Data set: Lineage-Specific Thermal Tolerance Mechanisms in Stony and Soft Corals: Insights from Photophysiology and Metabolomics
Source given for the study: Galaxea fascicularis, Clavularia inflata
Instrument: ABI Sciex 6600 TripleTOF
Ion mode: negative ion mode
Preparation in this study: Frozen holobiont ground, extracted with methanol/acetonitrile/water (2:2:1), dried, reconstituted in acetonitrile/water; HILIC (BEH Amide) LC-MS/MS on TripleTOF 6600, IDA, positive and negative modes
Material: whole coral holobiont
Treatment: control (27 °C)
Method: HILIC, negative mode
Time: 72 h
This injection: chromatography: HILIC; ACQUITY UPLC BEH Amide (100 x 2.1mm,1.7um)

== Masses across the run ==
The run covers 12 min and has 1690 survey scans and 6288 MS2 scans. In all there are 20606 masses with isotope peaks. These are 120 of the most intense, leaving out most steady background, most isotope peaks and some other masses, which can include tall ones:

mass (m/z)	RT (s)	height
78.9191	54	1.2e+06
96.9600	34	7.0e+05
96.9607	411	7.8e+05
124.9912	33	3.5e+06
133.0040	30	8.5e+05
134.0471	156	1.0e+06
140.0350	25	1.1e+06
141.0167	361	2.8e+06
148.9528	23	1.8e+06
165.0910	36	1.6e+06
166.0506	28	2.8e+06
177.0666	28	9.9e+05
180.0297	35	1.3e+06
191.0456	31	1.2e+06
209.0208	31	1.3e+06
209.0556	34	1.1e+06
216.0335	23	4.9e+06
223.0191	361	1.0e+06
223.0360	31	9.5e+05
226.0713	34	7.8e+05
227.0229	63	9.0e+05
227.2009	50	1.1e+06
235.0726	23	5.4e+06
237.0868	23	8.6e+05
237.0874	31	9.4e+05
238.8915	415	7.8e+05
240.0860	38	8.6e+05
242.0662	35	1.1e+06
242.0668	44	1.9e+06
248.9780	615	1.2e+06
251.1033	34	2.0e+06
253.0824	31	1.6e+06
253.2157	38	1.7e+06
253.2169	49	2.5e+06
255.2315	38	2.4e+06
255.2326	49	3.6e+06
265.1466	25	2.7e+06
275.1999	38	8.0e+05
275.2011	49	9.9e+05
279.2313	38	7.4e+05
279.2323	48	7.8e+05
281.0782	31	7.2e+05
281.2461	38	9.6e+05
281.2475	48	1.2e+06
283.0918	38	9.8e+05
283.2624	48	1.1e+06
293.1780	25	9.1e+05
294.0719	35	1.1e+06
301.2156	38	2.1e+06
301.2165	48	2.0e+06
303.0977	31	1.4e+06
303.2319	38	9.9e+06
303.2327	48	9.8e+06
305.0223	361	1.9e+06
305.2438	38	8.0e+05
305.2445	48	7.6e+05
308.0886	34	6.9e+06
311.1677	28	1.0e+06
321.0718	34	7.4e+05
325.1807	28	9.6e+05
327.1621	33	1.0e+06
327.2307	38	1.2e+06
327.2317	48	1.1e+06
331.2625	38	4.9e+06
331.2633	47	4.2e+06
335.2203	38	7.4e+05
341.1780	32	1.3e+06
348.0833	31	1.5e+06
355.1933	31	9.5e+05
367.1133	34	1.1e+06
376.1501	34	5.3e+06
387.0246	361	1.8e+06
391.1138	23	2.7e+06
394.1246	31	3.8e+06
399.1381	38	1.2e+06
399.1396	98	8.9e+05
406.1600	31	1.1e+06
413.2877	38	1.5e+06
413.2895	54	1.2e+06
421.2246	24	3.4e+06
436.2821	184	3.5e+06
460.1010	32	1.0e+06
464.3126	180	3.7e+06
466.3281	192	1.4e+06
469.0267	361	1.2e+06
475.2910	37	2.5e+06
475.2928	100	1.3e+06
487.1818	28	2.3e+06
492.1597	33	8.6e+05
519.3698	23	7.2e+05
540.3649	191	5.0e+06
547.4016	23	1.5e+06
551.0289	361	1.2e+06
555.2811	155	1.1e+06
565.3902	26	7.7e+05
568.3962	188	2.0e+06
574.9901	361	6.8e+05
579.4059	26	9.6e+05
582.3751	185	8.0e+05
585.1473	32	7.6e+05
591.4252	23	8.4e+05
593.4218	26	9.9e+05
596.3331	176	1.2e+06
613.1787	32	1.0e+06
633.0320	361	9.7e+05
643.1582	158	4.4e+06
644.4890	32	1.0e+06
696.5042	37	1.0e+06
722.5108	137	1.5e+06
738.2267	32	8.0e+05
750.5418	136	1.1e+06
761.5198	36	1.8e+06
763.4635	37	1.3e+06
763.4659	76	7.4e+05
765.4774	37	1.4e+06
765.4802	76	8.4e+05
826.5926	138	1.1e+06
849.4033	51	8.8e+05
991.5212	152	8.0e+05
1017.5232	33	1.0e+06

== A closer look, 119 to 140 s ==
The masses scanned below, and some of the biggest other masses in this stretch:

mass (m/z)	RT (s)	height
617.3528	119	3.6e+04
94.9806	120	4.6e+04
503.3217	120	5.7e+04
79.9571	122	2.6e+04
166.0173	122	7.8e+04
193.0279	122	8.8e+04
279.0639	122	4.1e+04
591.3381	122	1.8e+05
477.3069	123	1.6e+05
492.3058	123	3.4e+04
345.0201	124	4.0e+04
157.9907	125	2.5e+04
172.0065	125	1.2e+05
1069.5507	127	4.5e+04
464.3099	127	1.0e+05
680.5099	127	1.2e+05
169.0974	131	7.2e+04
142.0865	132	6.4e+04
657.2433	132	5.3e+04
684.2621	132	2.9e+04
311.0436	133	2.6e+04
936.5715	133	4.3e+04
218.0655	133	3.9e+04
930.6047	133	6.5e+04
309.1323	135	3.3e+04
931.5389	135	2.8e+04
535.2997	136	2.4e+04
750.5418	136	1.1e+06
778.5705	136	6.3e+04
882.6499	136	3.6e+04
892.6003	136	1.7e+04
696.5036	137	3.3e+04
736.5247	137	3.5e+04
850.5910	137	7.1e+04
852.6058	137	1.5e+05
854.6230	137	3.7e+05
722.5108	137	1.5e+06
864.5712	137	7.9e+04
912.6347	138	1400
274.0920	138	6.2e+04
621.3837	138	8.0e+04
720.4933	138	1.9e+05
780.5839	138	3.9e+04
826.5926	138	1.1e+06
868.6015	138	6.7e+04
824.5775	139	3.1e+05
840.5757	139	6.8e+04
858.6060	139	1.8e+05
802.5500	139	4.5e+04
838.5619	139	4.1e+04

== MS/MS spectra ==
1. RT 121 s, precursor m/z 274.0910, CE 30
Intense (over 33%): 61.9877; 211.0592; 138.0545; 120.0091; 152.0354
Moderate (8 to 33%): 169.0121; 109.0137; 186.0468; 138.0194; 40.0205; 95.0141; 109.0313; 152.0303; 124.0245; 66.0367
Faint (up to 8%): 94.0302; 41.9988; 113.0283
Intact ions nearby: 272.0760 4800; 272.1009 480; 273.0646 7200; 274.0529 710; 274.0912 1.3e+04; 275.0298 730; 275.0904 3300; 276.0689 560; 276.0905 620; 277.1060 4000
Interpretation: Formula candidates: C11H16NO7- 0.61. Under C11H16NO7-: assigned product ions: 211.0592 C10H11O5-, 169.0121 C7H5O5-, 152.0354 C7H6NO3-, 138.0545 C7H8NO2-, 138.0194 C6H4NO3-, 124.0245 C2H6NO5-, 109.0137 C2H5O5-, 95.0141 C5H3O2-, 94.0302 C5H4NO-, 66.0367 C4H4N-, 41.9988 CNO-, 40.0205 C2H2N-.

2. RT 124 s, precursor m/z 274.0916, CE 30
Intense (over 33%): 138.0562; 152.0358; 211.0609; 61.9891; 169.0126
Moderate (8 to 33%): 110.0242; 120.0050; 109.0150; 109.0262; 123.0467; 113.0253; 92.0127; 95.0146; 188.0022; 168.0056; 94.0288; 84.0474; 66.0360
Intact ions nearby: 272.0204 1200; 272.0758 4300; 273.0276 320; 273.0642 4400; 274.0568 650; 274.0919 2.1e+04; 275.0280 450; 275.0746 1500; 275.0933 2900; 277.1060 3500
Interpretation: Neutral losses: C6H12O6 to 94.0288. Formula candidates: C11H16NO7- 0.83. Under C11H16NO7-: peaks explained: 211.0609 C10H11O5-, 169.0126 C7H5O5-, 152.0358 C7H6NO3-, 138.0562 C7H8NO2-, 123.0467 C7H7O2-, 113.0253 C5H5O3-, 110.0242 C5H4NO2-, 109.0150 C2H5O5-, 95.0146 C5H3O2-, 94.0288 C5H4NO-, 66.0360 C4H4N-.

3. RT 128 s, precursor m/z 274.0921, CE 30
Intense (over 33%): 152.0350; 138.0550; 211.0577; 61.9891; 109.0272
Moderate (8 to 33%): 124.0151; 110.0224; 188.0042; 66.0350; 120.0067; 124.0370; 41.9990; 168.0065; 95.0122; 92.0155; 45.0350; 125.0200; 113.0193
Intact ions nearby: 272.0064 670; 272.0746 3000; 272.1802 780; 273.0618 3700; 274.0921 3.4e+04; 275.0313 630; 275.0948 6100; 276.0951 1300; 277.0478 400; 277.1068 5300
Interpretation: Small ions: 45.0350 C2H5O-.

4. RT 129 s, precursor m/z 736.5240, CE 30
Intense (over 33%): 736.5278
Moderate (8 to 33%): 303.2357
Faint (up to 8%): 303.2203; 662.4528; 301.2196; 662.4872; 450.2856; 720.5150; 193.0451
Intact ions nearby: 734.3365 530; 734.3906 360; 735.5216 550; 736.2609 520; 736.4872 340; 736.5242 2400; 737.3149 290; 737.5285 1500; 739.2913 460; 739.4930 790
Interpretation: Tentative composition C42H75NO7P-.
Peaks: 301.2196: C20H29O2-; 303.2357: C20H31O2-; 662.4528: C38H65NO6P- (C4H10O lost); 662.4872: C39H69NO5P- (C3H6O2 lost); 736.5278: C42H75NO7P- (precursor)

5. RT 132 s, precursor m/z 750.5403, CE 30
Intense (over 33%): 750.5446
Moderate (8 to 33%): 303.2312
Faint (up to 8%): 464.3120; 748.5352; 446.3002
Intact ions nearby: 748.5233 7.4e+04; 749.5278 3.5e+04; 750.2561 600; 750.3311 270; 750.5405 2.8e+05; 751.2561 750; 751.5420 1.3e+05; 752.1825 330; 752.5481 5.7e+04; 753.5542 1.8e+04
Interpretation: Likely formula C43H78NO7P ([M-H]-, ion C43H77NO7P-). Class: Glycerophospholipids.
Peaks: 303.2312: C20H31O2-; 464.3120: C23H47NO6P-; 750.5446: C43H77NO7P- (precursor)

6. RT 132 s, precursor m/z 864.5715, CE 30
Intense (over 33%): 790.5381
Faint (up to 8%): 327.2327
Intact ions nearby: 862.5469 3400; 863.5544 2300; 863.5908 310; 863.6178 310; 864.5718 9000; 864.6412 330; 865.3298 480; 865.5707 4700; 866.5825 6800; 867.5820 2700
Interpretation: Ion formula C48H83NO10P-; adduct and structure open. Class: Glycerophospholipids. A better scan would help confirm this.

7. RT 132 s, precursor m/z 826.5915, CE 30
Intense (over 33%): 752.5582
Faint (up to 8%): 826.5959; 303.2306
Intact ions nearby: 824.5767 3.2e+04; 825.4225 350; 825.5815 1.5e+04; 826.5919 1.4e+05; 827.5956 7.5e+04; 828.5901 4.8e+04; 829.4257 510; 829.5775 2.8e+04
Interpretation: Lipid PC O-36:4 (C44H82NO7P, [M+CH3COO]-); chains and positions are not fixed.
Peaks: 303.2306: C20H31O2-; 826.5959: C46H85NO9P- (precursor)

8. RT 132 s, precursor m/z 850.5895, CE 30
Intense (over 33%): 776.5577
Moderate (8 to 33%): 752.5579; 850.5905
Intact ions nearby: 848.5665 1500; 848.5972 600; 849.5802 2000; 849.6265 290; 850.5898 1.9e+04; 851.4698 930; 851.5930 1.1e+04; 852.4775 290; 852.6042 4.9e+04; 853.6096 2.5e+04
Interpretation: Likely the lipid PC O-38:6 (C46H82NO7P, [M+CH3COO]-). A better scan would help confirm this.
Peaks: 752.5579: C43H79NO7P- (C5H6O2 lost); 850.5905: C48H85NO9P- (precursor)

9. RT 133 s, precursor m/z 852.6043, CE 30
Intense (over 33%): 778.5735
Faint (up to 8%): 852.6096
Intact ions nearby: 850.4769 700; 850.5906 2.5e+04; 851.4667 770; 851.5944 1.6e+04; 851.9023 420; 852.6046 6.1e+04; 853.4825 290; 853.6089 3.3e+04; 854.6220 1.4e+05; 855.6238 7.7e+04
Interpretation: Likely the lipid PC O-38:6 (C46H82NO7P, [M+CH3COO]-). The selected precursor is its M+2 isotope peak.

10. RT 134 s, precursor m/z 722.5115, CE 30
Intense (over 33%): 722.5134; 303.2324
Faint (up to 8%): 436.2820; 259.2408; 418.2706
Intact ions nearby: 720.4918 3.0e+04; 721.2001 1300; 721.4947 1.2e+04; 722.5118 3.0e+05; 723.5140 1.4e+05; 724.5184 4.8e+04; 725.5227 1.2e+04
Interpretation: Likely formula C41H74NO7P ([M-H]-, ion C41H73NO7P-). Class: Glycerophospholipids.
Peaks: 303.2324: C20H31O2-; 436.2820: C21H43NO6P-; 722.5134: C41H73NO7P- (precursor)

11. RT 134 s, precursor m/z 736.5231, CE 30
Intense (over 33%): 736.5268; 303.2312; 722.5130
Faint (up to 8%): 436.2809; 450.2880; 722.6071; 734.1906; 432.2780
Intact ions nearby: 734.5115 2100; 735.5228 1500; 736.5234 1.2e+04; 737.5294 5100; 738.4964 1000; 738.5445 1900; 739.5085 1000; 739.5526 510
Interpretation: Likely formula C42H76NO7P ([M-H]-, ion C42H75NO7P-).
Peaks: 303.2312: C20H31O2-; 436.2809: C21H43NO6P-; 722.5130: C41H73NO7P- (CH2 lost); 736.5268: C42H75NO7P- (precursor)

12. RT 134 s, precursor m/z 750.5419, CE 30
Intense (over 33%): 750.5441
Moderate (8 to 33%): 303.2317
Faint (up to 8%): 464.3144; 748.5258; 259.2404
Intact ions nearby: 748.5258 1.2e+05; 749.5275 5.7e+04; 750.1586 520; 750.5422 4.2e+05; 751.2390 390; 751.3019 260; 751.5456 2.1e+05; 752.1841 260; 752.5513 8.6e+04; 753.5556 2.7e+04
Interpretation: Likely formula C43H78NO7P ([M-H]-, ion C43H77NO7P-). Class: Glycerophospholipids.
Peaks: 303.2317: C20H31O2-; 464.3144: C23H47NO6P-; 750.5441: C43H77NO7P- (precursor)

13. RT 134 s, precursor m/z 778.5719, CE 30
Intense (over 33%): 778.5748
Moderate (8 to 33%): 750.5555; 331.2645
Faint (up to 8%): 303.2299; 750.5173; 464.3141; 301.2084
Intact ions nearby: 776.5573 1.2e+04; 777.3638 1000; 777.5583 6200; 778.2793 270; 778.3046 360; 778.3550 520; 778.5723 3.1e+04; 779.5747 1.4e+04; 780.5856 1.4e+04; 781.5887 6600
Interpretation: Likely formula C45H82NO7P ([M-H]-, ion C45H81NO7P-). Class: Glycerophospholipids.
Peaks: 303.2299: C20H31O2-; 331.2645: C22H35O2-; 464.3141: C23H47NO6P-; 778.5748: C45H81NO7P- (precursor)

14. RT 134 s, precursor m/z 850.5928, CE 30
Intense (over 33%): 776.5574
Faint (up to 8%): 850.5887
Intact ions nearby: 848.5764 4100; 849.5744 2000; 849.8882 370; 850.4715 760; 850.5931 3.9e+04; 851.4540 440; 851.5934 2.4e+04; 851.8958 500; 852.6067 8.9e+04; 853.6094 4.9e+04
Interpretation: Likely the lipid PC O-38:6 (C46H82NO7P, [M+CH3COO]-).
Peaks: 776.5574: C45H79NO7P- (C3H6O2 lost); 850.5887: C48H85NO9P- (precursor)

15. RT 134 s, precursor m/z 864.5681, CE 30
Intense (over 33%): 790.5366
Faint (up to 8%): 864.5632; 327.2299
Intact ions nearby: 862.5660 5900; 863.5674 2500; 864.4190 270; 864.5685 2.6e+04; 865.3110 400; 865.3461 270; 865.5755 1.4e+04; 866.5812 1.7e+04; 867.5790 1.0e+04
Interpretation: Ion formula C48H83NO10P-; adduct and structure open. Class: Glycerophospholipids.
Peaks: 790.5366: C45H77NO8P- (C3H6O2 lost)

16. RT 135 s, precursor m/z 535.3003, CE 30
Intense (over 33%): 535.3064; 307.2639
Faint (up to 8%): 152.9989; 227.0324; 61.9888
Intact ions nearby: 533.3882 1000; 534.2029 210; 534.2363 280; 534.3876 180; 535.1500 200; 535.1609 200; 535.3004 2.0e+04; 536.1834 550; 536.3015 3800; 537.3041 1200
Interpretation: A weak lead: LPG 20:2, C26H49O9P, [M-H]-.
Peaks: 307.2639: C20H35O2-; 535.3064: C26H48O9P- (precursor)

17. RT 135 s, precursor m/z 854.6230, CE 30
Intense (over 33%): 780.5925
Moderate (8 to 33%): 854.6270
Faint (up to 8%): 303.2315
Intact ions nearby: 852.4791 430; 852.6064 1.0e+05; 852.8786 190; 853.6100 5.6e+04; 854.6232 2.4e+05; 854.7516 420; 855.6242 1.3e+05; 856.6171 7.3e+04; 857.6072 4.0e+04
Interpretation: Likely formula C46H86NO7P ([M+CH3COO]-, ion C48H89NO9P-). Class: Glycerophospholipids.

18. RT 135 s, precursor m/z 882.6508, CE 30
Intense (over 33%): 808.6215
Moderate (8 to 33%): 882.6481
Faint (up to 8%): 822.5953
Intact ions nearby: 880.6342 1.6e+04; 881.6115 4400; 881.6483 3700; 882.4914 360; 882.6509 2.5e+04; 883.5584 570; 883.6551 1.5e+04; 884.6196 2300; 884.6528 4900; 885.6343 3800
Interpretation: Likely formula C48H90NO7P ([M+CH3COO]-, ion C50H93NO9P-). Class: Glycerophospholipids. A better scan would help confirm this.

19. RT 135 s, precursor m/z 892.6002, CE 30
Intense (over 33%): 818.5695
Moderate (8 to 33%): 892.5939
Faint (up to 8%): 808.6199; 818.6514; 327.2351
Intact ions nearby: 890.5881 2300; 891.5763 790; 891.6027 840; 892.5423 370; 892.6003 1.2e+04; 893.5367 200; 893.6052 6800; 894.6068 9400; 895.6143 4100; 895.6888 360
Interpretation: Ion formula C50H87NO10P-; adduct and structure open. Class: Glycerophospholipids.

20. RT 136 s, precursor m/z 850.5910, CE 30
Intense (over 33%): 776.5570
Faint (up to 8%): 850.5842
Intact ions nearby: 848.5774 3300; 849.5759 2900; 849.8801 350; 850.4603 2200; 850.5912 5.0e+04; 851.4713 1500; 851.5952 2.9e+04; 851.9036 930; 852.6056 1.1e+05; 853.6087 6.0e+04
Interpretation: Tentative composition C48H85NO9P-. Class: Glycerophospholipids.
Peaks: 776.5570: C45H79NO7P- (C3H6O2 lost)

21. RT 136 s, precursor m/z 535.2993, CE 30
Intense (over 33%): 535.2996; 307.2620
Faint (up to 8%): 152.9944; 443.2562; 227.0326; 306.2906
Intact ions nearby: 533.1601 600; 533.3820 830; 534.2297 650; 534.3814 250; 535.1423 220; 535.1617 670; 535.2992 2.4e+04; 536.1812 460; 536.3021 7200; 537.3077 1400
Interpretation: A weak lead: LPG 20:2, C26H49O9P, [M-H]-.
Peaks: 152.9944: C3H6O5P-; 307.2620: C20H35O2-; 535.2996: C26H48O9P- (precursor)

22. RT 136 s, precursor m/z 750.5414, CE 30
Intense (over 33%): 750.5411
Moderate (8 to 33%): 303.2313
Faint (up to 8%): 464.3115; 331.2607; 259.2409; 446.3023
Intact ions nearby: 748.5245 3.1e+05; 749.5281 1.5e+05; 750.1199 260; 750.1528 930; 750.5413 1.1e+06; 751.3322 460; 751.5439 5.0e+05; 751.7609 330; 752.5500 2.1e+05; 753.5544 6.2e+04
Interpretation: Likely formula C43H78NO7P ([M-H]-, ion C43H77NO7P-). Class: Glycerophospholipids.
Peaks: 303.2313: C20H31O2-; 464.3115: C23H47NO6P-; 750.5411: C43H77NO7P- (precursor)

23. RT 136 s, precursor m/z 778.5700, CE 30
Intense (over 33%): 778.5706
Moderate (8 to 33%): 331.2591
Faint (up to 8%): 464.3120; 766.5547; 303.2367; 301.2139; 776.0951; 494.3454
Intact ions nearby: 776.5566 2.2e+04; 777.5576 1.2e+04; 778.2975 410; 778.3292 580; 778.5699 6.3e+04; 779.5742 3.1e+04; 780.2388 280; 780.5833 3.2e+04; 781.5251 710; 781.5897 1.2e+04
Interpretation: Lipid PE O-40:5 (C45H82NO7P, [M-H]-); chains and positions are not fixed.
Peaks: 301.2139: C20H29O2-; 464.3120: C23H47NO6P-; 778.5706: C45H81NO7P- (precursor)

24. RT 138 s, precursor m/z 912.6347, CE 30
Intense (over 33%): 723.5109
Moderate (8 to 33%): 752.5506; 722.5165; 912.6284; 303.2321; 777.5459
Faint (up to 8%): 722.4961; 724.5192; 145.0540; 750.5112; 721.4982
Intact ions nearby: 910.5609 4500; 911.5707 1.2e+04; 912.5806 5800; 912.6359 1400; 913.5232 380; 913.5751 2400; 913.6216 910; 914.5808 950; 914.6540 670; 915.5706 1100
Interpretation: Tentative composition C50H91NO11P-. This ion alone may not settle the call. The spectrum may be mixed.
Peaks: 303.2321: C20H31O2-; 722.4961: C37H73NO10P- (C13H18O lost); 912.6284: C50H91NO11P- (precursor)

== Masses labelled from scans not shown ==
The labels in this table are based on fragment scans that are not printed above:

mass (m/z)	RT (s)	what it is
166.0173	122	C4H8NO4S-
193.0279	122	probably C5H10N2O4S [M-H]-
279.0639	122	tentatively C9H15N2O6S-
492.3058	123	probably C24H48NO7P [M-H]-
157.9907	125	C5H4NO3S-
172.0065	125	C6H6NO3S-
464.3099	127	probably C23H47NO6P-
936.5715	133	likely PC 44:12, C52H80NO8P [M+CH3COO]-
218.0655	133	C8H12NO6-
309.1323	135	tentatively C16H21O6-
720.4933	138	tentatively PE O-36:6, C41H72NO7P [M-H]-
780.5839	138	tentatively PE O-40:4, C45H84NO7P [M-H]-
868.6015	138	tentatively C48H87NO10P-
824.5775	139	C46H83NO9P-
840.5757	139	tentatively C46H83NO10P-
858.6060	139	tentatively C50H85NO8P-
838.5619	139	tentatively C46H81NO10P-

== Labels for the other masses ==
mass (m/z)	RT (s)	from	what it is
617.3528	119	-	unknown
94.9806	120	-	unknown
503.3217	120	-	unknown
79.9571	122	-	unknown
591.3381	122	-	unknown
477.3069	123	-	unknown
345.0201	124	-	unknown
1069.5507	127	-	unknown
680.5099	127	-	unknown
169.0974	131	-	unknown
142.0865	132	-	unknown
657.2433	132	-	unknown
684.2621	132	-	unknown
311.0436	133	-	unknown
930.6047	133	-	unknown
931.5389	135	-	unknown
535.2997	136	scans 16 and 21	tentatively LPG 20:2, C26H49O9P [M-H]-
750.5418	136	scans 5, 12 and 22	probably C43H78NO7P [M-H]-
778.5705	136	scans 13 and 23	PE O-40:5, C45H82NO7P [M-H]-
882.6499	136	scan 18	probably C48H90NO7P [M+CH3COO]-
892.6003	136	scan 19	C50H87NO10P-
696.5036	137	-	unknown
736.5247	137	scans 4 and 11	probably C42H76NO7P [M-H]-
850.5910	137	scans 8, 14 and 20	likely PC O-38:6, C46H82NO7P [M+CH3COO]-
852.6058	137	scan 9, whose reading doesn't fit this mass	unknown
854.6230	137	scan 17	probably C46H86NO7P [M+CH3COO]-
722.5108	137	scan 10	probably C41H74NO7P [M-H]-
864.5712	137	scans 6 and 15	probably C48H83NO10P-
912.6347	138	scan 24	tentatively C50H91NO11P- (the spectrum may be mixed)
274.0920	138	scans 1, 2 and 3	unknown
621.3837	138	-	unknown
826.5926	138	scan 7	PC O-36:4, C44H82NO7P [M+CH3COO]-
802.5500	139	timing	probably [M+Cl]- of the molecule that gives 826.5926 (PC O-36:4)

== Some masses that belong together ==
- At 138 s, 2 masses probably come from one molecule, PC O-36:4 (C44H82NO7P): 826.5926 [M+CH3COO]- and 802.5500 [M+Cl]-.